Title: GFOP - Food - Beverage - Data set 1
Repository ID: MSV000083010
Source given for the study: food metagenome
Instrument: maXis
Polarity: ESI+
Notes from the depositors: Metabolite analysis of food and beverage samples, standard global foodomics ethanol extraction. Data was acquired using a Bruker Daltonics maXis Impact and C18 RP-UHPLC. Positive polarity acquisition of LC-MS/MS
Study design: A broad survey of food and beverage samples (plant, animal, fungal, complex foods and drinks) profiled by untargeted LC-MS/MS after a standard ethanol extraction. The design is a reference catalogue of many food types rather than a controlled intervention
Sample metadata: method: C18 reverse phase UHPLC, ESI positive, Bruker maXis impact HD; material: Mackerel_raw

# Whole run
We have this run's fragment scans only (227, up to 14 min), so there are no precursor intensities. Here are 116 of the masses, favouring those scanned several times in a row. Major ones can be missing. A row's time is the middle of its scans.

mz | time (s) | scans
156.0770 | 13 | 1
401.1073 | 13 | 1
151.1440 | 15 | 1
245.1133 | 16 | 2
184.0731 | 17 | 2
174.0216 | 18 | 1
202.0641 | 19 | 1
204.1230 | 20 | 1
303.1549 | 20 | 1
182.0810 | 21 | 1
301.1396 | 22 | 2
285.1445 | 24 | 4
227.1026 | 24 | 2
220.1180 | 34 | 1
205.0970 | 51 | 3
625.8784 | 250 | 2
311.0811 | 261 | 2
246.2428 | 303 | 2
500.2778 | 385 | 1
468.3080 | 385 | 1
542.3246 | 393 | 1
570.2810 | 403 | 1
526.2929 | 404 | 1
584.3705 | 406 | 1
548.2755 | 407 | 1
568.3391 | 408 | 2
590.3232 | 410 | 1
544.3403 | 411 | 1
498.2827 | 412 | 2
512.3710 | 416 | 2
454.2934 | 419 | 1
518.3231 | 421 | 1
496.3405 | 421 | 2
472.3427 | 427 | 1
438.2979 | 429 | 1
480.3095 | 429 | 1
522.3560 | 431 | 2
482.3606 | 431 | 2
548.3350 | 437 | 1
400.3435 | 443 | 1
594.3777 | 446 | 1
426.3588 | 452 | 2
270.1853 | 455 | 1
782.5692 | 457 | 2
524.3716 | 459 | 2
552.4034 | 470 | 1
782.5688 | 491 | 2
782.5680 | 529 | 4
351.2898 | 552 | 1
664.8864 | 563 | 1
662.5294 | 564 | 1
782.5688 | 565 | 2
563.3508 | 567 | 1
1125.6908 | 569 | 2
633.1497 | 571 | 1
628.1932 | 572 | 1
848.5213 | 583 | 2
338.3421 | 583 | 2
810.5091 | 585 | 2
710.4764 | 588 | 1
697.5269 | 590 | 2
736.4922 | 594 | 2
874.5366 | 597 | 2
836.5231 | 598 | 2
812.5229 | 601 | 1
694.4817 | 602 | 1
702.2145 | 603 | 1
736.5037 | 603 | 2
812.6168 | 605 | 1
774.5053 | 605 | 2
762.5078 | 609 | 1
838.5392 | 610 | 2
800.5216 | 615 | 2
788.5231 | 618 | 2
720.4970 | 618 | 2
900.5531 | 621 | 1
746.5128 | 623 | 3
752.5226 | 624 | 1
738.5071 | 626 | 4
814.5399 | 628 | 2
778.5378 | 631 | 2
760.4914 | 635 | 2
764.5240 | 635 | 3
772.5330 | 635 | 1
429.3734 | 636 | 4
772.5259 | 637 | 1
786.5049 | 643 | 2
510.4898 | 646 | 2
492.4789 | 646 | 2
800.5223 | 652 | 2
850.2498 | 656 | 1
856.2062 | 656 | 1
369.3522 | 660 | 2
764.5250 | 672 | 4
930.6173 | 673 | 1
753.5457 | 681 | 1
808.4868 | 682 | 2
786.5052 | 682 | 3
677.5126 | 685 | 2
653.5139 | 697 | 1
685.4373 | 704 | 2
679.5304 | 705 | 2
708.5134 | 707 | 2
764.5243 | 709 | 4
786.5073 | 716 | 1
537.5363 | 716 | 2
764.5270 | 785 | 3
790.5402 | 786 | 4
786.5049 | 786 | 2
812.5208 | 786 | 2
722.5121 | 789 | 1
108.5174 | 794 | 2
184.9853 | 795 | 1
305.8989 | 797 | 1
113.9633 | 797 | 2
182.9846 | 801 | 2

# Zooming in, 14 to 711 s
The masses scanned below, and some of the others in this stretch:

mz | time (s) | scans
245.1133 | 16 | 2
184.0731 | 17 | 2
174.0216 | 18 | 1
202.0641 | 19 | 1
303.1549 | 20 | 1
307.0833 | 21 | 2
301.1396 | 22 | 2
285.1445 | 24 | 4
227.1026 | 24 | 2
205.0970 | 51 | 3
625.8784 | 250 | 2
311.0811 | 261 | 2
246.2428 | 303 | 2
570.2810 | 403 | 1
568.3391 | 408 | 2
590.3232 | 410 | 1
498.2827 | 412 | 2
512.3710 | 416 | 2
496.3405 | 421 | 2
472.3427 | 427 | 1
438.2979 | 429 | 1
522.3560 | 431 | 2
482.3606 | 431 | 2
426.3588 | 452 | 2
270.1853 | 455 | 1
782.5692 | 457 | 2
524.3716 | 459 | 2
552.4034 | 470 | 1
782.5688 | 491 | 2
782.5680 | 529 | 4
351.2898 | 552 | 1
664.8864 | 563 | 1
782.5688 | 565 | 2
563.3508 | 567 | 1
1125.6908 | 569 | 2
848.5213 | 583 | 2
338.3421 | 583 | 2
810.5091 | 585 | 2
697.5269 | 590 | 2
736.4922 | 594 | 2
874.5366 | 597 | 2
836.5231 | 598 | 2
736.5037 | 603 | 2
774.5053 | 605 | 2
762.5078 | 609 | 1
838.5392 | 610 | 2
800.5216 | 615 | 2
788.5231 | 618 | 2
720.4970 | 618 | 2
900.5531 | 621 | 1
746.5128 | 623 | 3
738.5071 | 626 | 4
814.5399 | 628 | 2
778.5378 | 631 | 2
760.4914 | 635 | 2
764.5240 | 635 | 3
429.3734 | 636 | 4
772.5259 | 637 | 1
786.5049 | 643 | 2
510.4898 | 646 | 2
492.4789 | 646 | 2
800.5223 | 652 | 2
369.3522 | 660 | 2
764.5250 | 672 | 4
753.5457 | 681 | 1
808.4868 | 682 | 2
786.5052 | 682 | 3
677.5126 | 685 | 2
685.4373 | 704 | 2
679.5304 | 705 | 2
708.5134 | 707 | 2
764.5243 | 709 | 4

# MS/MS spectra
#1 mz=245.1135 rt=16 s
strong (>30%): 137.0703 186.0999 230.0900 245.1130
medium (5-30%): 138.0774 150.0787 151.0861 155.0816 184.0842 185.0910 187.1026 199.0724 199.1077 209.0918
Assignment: [M+H]+ of C10H16N2O5, probably Palythine, COC1=C(NCC(=O)O)CC(O)(CO)CC1=N. Estimated probability 0.81.
Peak assignments:
- 137.0703 = C7H9N2O+
- 150.0787 = C8H10N2O+•
- 151.0861 = C8H11N2O+ loss of C2H6O4
- 155.0816 = C7H11N2O2+ loss of C3H6O3
- 185.0910 = C8H13N2O3+ from *NC1=C(OC)C(=N)CC(O)(CO)C1
- 199.1077 = C9H15N2O3+ loss of CH2O2
- 209.0918 = C10H13N2O3+ loss of 2 H2O
- 230.0900 = C9H14N2O5+•
- 245.1130 = precursor
Ranked candidates for C10H16N2O5 [M+H]+:
- Palythine, COC1=C(NCC(=O)O)CC(O)(CO)CC1=N, p=81%
- not listed, p=19%

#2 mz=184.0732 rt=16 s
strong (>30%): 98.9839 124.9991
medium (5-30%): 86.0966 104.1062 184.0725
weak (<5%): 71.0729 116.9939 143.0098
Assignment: C5H15NO4P, seen as [M]+. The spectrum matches Phosphocholine, C[N+](C)(C)CCOP(=O)(O)O (MSI level 2). No standard was run, so an isomer is possible. Class: Organic nitrogen compounds / Organonitrogen compounds.
Peak assignments:
- 86.0966 = C5H12N+ loss of H3PO4
- 98.9839 = H4O4P+ loss of C5H11N
- 104.1062 = C5H14NO+ choline
- 124.9991 = C2H6O4P+ loss of C3H9N

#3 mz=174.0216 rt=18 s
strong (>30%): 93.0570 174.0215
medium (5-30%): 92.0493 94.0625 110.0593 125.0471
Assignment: Composition C6H8NO3S+; not identified further. Estimated probability 0.99.
Peak assignments:
- 92.0493 = C6H6N+ loss of H2O3S
- 93.0570 = C6H7N+•
- 110.0593 = C6H8NO+ loss of O2S
- 125.0471 = C6H7NO2+•
- 174.0215 = precursor

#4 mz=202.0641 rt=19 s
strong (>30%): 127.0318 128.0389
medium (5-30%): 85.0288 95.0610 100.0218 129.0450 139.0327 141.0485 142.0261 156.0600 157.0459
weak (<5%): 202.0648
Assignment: Tentatively Ovothiol A, Cn1cnc(S)c1CC(N)C(=O)O (C7H11N3O2S, [M+H]+). Estimated probability 0.55. Likely class: Carboxylic acids and derivatives.
Peak assignments:
- 85.0288 = C4H5O2+
- 95.0610 = C5H7N2+
- 100.0218 = C4H6NS+
- 127.0318 = C5H7N2S+ loss of C2H5NO2
- 139.0327 = C6H7N2S+ loss of CH5NO2
- 141.0485 = C6H9N2S+ loss of CH3NO2
- 202.0648 = precursor
Ranked candidates for C7H11N3O2S [M+H]+:
- Ovothiol A, Cn1cnc(S)c1CC(N)C(=O)O, p=55%
- Cn1cnc(CC(N)C(=O)O)c1S, p=6%
- not listed, p=39%

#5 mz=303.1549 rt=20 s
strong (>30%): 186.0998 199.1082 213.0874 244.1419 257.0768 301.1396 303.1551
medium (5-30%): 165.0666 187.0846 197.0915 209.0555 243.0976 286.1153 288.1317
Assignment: Ion C13H23N2O6+, likely [M+H]+ of C13H22N2O6; structure open. Estimated probability 0.97. Likely class: Carboxylic acids and derivatives.
Peak assignments:
- 197.0915 = C9H13N2O3+
- 199.1082 = C9H15N2O3+
- 213.0874 = C9H13N2O4+ loss of C4H10O2
- 243.0976 = C10H15N2O5+ loss of C3H8O
- 288.1317 = C12H20N2O6+•
- 303.1551 = precursor
Ranked candidates for C13H22N2O6 [M+H]+:
- Palythinol, COC1=C(NC(C)CO)CC(O)(CO)CC1=NCC(=O)O, p=27%
- COC1=C(NCC(C)O)CC(O)(CO)CC1=NCC(=O)O, p=10%
- CN=C1CC(O)(CO)CC(NC(C(=O)O)C(C)O)=C1OC, p=10%
- not listed, p=53%

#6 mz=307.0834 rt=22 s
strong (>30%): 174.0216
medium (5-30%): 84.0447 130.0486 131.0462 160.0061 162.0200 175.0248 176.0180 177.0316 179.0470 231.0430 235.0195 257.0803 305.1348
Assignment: Small ions: 84.0447 C4H6NO+. Often a marker: 84.0447 (glutamate or glutamine fragment); isomers are possible.

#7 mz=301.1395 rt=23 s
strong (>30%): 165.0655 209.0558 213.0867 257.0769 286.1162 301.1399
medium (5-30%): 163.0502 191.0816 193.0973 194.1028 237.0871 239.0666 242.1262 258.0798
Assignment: Ion C13H21N2O6+, likely [M+H]+ of C13H20N2O6; structure open. Estimated probability 0.94. Likely class: Carboxylic acids and derivatives.
Peak assignments:
- 163.0502 = C8H7N2O2+
- 165.0655 = C8H9N2O2+
- 191.0816 = C10H11N2O2+
- 193.0973 = C10H13N2O2+
- 213.0867 = C9H13N2O4+ loss of C4H8O2
- 237.0871 = C11H13N2O4+
- 239.0666 = C10H11N2O5+
- 242.1262 = C11H18N2O4+•
- 257.0769 = C10H13N2O6+ loss of C3H8
- 286.1162 = C12H18N2O6+•
- 301.1399 = precursor

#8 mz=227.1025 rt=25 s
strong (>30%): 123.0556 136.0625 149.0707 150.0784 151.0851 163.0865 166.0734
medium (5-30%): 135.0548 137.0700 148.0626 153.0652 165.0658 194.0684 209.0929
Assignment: Ion C10H15N2O4+, likely [M+H]+ of C10H14N2O4; structure open. Estimated probability 1.00.
Peak assignments:
- 123.0556 = C6H7N2O+
- 135.0548 = C7H7N2O+ loss of C3H8O3
- 136.0625 = C7H8N2O+•
- 137.0700 = C7H9N2O+ loss of C3H6O3
- 148.0626 = C8H8N2O+•
- 149.0707 = C8H9N2O+ loss of C2H6O3
- 150.0784 = C8H10N2O+•
- 151.0851 = C8H11N2O+ loss of C2H4O3
- 153.0652 = C7H9N2O2+ loss of C3H6O2
- 163.0865 = C9H11N2O+ loss of CH2O2 + H2O
- 165.0658 = C8H9N2O2+ loss of C2H6O2
- 166.0734 = C8H10N2O2+•
- 194.0684 = C9H10N2O3+•

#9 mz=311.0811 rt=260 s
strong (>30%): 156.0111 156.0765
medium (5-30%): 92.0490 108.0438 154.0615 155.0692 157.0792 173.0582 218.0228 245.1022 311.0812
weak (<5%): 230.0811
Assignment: [M+H]+ of C12H14N4O4S, probably Sulfadimethoxine, COc1cc(NS(=O)(=O)c2ccc(N)cc2)nc(OC)n1. Estimated probability 0.79. Likely class: Benzene and substituted derivatives.
Peak assignments:
- 92.0490 = C6H6N+ from *c1ccc(N)cc1
- 108.0438 = C6H6NO+
- 155.0692 = C8H11O3+
- 156.0111 = C6H6NO2S+ from *S(=O)(=O)c1ccc(N)cc1
- 156.0765 = C6H10N3O2+ from *Nc1cc(OC)nc(OC)n1
- 218.0228 = C6H8N3O4S+ from *S(=O)(=O)Nc1cc(OC)nc(OC)n1
- 245.1022 = C12H13N4O2+ loss of H2O2S
- 311.0812 = precursor
Ranked candidates for C12H14N4O4S [M+H]+:
- Sulfadimethoxine, COc1cc(NS(=O)(=O)c2ccc(N)cc2)nc(OC)n1, p=79%
- sulphamoprine, COc1cc(OC)nc(NS(=O)(=O)c2ccc(N)cc2)n1, p=9%
- Sulfadoxine, COc1ncnc(NS(=O)(=O)c2ccc(N)cc2)c1OC, p=5%
- not listed, p=7%

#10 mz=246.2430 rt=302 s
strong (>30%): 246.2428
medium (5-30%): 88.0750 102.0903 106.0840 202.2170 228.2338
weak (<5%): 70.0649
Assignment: Composition C14H32NO2+; not identified further. Estimated probability 1.00.
Peak assignments:
- 202.2170 = C12H28NO+ loss of C2H4O
- 246.2428 = precursor

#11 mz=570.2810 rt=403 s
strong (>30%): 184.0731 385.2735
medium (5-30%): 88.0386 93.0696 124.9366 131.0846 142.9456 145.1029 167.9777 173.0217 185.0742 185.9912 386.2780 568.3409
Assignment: Likely the lipid LPS 22:6 (C28H44NO9P, [M+H]+). A better scan would help confirm this. Estimated probability 0.76.
Peak assignments:
- 88.0386 = C3H6NO2+
- 93.0696 = C7H9+
- 131.0846 = C10H11+
- 385.2735 = C25H37O3+

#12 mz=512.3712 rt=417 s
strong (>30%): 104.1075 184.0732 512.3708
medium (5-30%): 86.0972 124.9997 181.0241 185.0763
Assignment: Composition C25H55NO7P+; not identified further. Estimated probability 0.99. Likely class: Glycerophospholipids.
Peak assignments:
- 104.1075 = C5H14NO+
- 124.9997 = C2H6O4P+
- 512.3708 = precursor

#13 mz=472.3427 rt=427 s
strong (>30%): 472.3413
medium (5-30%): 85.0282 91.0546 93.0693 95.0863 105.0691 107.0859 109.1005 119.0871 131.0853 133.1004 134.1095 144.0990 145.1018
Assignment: Composition C29H46NO4+; not identified further. Estimated probability 1.00.
Peak assignments:
- 85.0282 = C4H5O2+
- 91.0546 = C7H7+
- 93.0693 = C7H9+
- 105.0691 = C8H9+
- 107.0859 = C8H11+
- 109.1005 = C8H13+
- 131.0853 = C10H11+
- 133.1004 = C10H13+
- 472.3413 = precursor

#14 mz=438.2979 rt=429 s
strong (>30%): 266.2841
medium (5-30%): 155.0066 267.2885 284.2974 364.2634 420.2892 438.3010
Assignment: Tentatively the lipid LPE O-16:1 (C21H44NO6P, [M+H]+). This ion alone may not settle the call. Estimated probability 0.59.
Peak assignments:
- 266.2841 = C18H36N+
- 438.3010 = precursor

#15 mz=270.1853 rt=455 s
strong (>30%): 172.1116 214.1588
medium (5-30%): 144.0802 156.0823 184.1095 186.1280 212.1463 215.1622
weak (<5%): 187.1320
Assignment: Ion C18H24NO+, likely [M+H]+ of C18H23NO; structure open. Estimated probability 0.90.
Peak assignments:
- 144.0802 = C10H10N+
- 172.1116 = C12H14N+ loss of C6H10O
- 186.1280 = C13H16N+ loss of C5H8O
- 214.1588 = C15H20N+ loss of C3H4O

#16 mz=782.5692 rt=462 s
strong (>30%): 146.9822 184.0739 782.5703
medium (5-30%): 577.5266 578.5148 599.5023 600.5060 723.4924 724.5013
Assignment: Composition C42H82NNaO8P+; not identified further. Estimated probability 0.97. Likely class: Glycerophospholipids.
Peak assignments:
- 146.9822 = C2H5NaO4P+
- 723.4924 = C39H73NaO8P+ loss of C3H9N
- 782.5703 = precursor

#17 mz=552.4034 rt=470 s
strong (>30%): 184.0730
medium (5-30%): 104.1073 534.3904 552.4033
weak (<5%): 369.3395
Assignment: Likely the lipid LPC 20:0 or its isomer PC O-20:0 (C28H58NO7P, [M+H]+). Estimated probability 0.83.
Peak assignments:
- 104.1073 = C5H14NO+
- 534.3904 = C28H57NO6P+ loss of H2O
- 552.4033 = precursor

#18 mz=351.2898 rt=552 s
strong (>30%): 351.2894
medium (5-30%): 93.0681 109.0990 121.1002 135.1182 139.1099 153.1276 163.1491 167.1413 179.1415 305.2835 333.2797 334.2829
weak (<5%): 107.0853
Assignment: Tentatively 3,4-Dimethyl-5-pentyl-2-furanundecanoic acid, CCCCCc1oc(CCCCCCCCCCC(=O)O)c(C)c1C or a related isomer (C22H38O3, [M+H]+). A better scan would help confirm this. Estimated probability 0.51.
Peak assignments:
- 107.0853 = C8H11+
- 121.1002 = C9H13+
- 153.1276 = C10H17O+
- 179.1415 = C12H19O+
- 305.2835 = C21H37O+ loss of CH2O2
- 333.2797 = C22H37O2+ loss of H2O
- 351.2894 = precursor
Ranked candidates for C22H38O3 [M+H]+:
- 3,4-Dimethyl-5-pentyl-2-furanundecanoic acid, CCCCCc1oc(CCCCCCCCCCC(=O)O)c(C)c1C, p=37%
- 11-(5-hexyl-4-methylfuran-2-yl)undecanoic acid, CCCCCCc1oc(CCCCCCCCCCC(=O)O)cc1C, p=4%
- not listed, p=59%

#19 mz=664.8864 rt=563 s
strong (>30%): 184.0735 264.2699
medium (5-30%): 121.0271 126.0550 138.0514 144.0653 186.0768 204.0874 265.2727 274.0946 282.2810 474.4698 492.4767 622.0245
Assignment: Small ions: 144.0653 C6H10NO3+, 126.0550 C6H8NO2+.

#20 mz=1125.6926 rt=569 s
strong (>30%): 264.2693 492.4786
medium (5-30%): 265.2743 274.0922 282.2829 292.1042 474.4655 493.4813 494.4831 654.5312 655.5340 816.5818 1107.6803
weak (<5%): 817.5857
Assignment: Tentatively GM3 d18:1/14:0, CCCCCCCCCCCCCC=CC(O)C(COC1OC(CO)C(OC2OC(CO)C(O)C(OC3(C(=O)O)CC(O)C(NC(C)=O)C(C(O)C(O)CO)O3)C2O)C(O)C1O)NC(=O)CCCCCCCCCCCCC or a related isomer (C55H100N2O21, [M+H]+). Estimated probability 0.53.
Peak assignments:
- 264.2693 = C18H34N+
- 274.0922 = C11H16NO7+
- 292.1042 = C14H16N2O5+•
- 474.4655 = C32H60NO+
- 492.4786 = C32H62NO2+
- 816.5818 = C44H82NO12+
- 817.5857 = C41H85O15+
- 1107.6803 = C55H99N2O20+ loss of H2O

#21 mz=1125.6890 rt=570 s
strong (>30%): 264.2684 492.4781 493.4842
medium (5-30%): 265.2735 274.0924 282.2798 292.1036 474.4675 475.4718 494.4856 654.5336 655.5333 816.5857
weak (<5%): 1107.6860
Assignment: Tentatively GM3 d18:1/14:0, CCCCCCCCCCCCCC=CC(O)C(COC1OC(CO)C(OC2OC(CO)C(O)C(OC3(C(=O)O)CC(O)C(NC(C)=O)C(C(O)C(O)CO)O3)C2O)C(O)C1O)NC(=O)CCCCCCCCCCCCC or a related isomer (C55H100N2O21, [M+H]+). Estimated probability 0.53. Likely class: Sphingolipids.
Peak assignments:
- 264.2684 = C18H34N+
- 274.0924 = C11H16NO7+
- 282.2798 = C18H36NO+
- 292.1036 = C14H16N2O5+•
- 474.4675 = C32H60NO+
- 492.4781 = C32H62NO2+
- 654.5336 = C41H70N2O4+•

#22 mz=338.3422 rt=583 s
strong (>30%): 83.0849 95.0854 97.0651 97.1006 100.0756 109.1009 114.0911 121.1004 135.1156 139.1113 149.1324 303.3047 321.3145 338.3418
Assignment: Ion C22H44NO+, likely [M+H]+ of C22H43NO; structure open. Estimated probability 0.96. Likely class: Fatty Acyls.
Peak assignments:
- 83.0849 = C6H11+
- 95.0854 = C7H11+
- 97.0651 = C6H9O+
- 97.1006 = C7H13+
- 100.0756 = C5H10NO+
- 109.1009 = C8H13+
- 114.0911 = C6H12NO+
- 121.1004 = C9H13+
- 135.1156 = C10H15+
- 139.1113 = C9H15O+
- 149.1324 = C11H17+
- 303.3047 = C22H39+ loss of H2O + NH3
- 321.3145 = C22H41O+ loss of NH3
- 338.3418 = precursor

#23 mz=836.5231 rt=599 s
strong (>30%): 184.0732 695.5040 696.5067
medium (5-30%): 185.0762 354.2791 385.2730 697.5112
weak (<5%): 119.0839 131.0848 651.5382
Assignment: Best ion formula, uncertain: C49H75NO8P+. Estimated probability 0.88. Likely class: Glycerophospholipids.
Peak assignments:
- 131.0848 = C10H11+
- 354.2791 = C24H36NO+
- 385.2730 = C25H37O3+
- 695.5040 = C47H67O4+
- 696.5067 = C43H71NO4P+

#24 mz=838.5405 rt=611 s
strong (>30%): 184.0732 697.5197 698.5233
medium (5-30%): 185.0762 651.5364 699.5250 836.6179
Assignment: Best ion formula, uncertain: C49H77NO8P+. Estimated probability 0.57. Likely class: Glycerophospholipids.
Peak assignments:
- 697.5197 = C47H69O4+
- 698.5233 = C43H73NO4P+

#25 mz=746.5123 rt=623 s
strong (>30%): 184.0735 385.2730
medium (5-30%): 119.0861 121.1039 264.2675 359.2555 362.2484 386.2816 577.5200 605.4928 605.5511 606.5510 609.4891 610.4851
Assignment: Best ion formula, uncertain: C43H73NO7P+. Estimated probability 0.87.
Peak assignments:
- 119.0861 = C9H11+
- 264.2675 = C18H34N+
- 359.2555 = C23H35O3+
- 362.2484 = C25H32NO+
- 385.2730 = C25H37O3+
- 605.4928 = C41H65O3+
- 609.4891 = C40H65O4+

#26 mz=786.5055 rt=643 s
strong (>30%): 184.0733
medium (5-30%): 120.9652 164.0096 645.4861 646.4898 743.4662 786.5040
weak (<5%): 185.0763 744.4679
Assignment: Best ion formula, uncertain: C43H74NNaO8P+. Estimated probability 0.77. Likely class: Glycerophospholipids.

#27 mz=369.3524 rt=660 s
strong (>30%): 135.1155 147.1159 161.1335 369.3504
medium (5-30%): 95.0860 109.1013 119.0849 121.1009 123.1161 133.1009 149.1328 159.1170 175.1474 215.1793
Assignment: Ion C27H45+, likely [M+H-2H2O]+ of C27H48O2; structure open. Estimated probability 0.84. Likely class: Steroids and steroid derivatives.
Peak assignments:
- 95.0860 = C7H11+
- 109.1013 = C8H13+
- 119.0849 = C9H11+
- 121.1009 = C9H13+
- 123.1161 = C9H15+
- 133.1009 = C10H13+
- 135.1155 = C10H15+
- 147.1159 = C11H15+
- 149.1328 = C11H17+
- 159.1170 = C12H15+
- 175.1474 = C13H19+
- 215.1793 = C16H23+
- 369.3504 = precursor
Ranked candidates for C27H48O2 [M+H-2H2O]+:
- 5-beta-cholestan-3-beta,6-beta-diol, CC(C)CCCC(C)C1CCC2C3CC(O)C4CC(O)CCC4(C)C3CCC12C, p=13%
- CC(C)CCCC(C)C1CCC2C3CCC4CC(O)CC(O)C4(C)C3CCC12C, p=6%
- 5beta-cholestane-3alpha,7alpha-diol, CC(C)CCCC(C)C1CCC2C3C(O)CC4CC(O)CCC4(C)C3CCC12C, p=5%
- 5alpha-Hydroxycholesterol, CC(C)CCCC(C)C1CCC2C3CCC4(O)CC(O)CCC4(C)C3CCC12C, p=5%
- not listed, p=71%

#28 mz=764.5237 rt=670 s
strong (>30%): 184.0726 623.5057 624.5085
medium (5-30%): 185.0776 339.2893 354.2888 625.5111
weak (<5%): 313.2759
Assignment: Composition C43H75NO8P+; not identified further. Estimated probability 0.99. Likely class: Glycerophospholipids.
Peak assignments:
- 339.2893 = C21H39O3+

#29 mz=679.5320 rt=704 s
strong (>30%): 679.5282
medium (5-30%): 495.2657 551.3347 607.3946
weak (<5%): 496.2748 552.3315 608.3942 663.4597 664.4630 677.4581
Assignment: Best ion formula, uncertain: C39H74NaO7+. The selected precursor is its M+2 isotope peak.

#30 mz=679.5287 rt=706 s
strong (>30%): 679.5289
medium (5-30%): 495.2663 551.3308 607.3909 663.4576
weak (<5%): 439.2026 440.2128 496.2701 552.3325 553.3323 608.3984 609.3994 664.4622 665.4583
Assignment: Best ion formula, uncertain: C39H74NaO7+. The selected precursor is its M+2 isotope peak.

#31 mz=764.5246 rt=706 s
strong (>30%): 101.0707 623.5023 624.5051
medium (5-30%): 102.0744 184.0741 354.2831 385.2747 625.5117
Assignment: Composition C43H75NO8P+; not identified further.

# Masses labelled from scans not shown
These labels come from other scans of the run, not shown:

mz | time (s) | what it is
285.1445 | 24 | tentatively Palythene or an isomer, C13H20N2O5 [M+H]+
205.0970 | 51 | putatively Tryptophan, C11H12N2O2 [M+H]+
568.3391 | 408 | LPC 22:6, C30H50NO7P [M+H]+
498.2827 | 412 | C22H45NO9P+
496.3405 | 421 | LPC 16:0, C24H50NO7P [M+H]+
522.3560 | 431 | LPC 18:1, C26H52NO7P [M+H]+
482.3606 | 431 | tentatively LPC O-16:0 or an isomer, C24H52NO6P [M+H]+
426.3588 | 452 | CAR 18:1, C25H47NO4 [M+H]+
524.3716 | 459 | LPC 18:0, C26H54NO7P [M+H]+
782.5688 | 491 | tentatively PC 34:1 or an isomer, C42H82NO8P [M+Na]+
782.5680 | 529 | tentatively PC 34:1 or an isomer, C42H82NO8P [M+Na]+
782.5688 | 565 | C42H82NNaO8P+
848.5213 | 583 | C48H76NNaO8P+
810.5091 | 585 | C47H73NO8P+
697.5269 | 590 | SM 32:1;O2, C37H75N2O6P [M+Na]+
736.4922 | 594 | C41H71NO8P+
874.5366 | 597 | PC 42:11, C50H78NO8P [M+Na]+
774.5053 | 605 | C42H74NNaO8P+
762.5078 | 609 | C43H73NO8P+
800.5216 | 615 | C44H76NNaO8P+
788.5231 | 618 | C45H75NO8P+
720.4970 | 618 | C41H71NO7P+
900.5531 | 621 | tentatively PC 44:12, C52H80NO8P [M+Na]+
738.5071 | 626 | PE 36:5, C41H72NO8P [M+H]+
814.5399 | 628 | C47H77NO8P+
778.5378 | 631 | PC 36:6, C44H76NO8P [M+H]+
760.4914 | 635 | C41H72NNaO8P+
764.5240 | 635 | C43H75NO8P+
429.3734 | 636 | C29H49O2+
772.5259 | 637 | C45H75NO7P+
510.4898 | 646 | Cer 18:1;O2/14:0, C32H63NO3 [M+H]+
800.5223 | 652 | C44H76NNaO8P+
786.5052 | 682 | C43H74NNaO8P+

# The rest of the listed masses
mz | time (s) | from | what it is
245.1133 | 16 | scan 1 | likely Palythine, C10H16N2O5 [M+H]+
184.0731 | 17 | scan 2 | putatively Phosphocholine, C5H15NO4P [M]+
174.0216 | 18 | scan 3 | C6H8NO3S+
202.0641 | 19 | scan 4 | tentatively Ovothiol A, C7H11N3O2S [M+H]+
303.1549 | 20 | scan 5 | probably C13H22N2O6 [M+H]+
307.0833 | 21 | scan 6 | unassigned
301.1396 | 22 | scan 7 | probably C13H20N2O6 [M+H]+
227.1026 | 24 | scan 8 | probably C10H14N2O4 [M+H]+
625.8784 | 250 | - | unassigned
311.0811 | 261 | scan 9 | likely Sulfadimethoxine, C12H14N4O4S [M+H]+, often an added standard
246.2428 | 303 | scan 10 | C14H32NO2+
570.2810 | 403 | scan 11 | likely LPS 22:6, C28H44NO9P [M+H]+
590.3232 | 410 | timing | probably [M+Na]+ of the molecule that gives 568.3391 (LPC 22:6)
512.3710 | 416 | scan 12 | C25H55NO7P+
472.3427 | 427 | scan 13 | C29H46NO4+
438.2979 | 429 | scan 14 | tentatively LPE O-16:1, C21H44NO6P [M+H]+
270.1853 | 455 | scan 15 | probably C18H23NO [M+H]+
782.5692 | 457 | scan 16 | C42H82NNaO8P+
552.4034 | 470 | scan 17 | likely LPC 20:0 or its isomer PC O-20:0, C28H58NO7P [M+H]+, often an added standard
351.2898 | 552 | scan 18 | tentatively 3,4-Dimethyl-5-pentyl-2-furanundecanoic acid or an isomer, C22H38O3 [M+H]+
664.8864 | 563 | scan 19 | unassigned
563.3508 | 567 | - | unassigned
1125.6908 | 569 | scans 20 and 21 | tentatively GM3 d18:1/14:0 or an isomer, C55H100N2O21 [M+H]+
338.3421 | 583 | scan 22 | probably C22H43NO [M+H]+
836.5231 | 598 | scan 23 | tentatively C49H75NO8P+
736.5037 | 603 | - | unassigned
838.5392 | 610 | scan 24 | tentatively C49H77NO8P+
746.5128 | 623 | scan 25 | tentatively C43H73NO7P+
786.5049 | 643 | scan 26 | tentatively C43H74NNaO8P+
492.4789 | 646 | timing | probably [M+H-H2O]+ of the molecule that gives 510.4898 (Cer 18:1;O2/14:0)
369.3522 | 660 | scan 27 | probably C27H48O2 [M+H-2H2O]+
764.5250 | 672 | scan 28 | C43H75NO8P+
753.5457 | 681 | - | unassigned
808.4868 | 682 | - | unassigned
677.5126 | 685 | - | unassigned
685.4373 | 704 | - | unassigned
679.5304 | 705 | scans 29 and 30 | perhaps an isotope peak of C39H74NaO7+
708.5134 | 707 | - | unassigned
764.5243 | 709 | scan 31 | probably C43H75NO8P+

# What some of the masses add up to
- At 408 s, 2 masses probably come from one molecule, LPC 22:6 (C30H50NO7P): 568.3391 [M+H]+ and 590.3232 [M+Na]+.
- At 646 s, 2 masses probably come from one molecule, Cer 18:1;O2/14:0 (C32H63NO3): 510.4898 [M+H]+ and 492.4789 [M+H-H2O]+.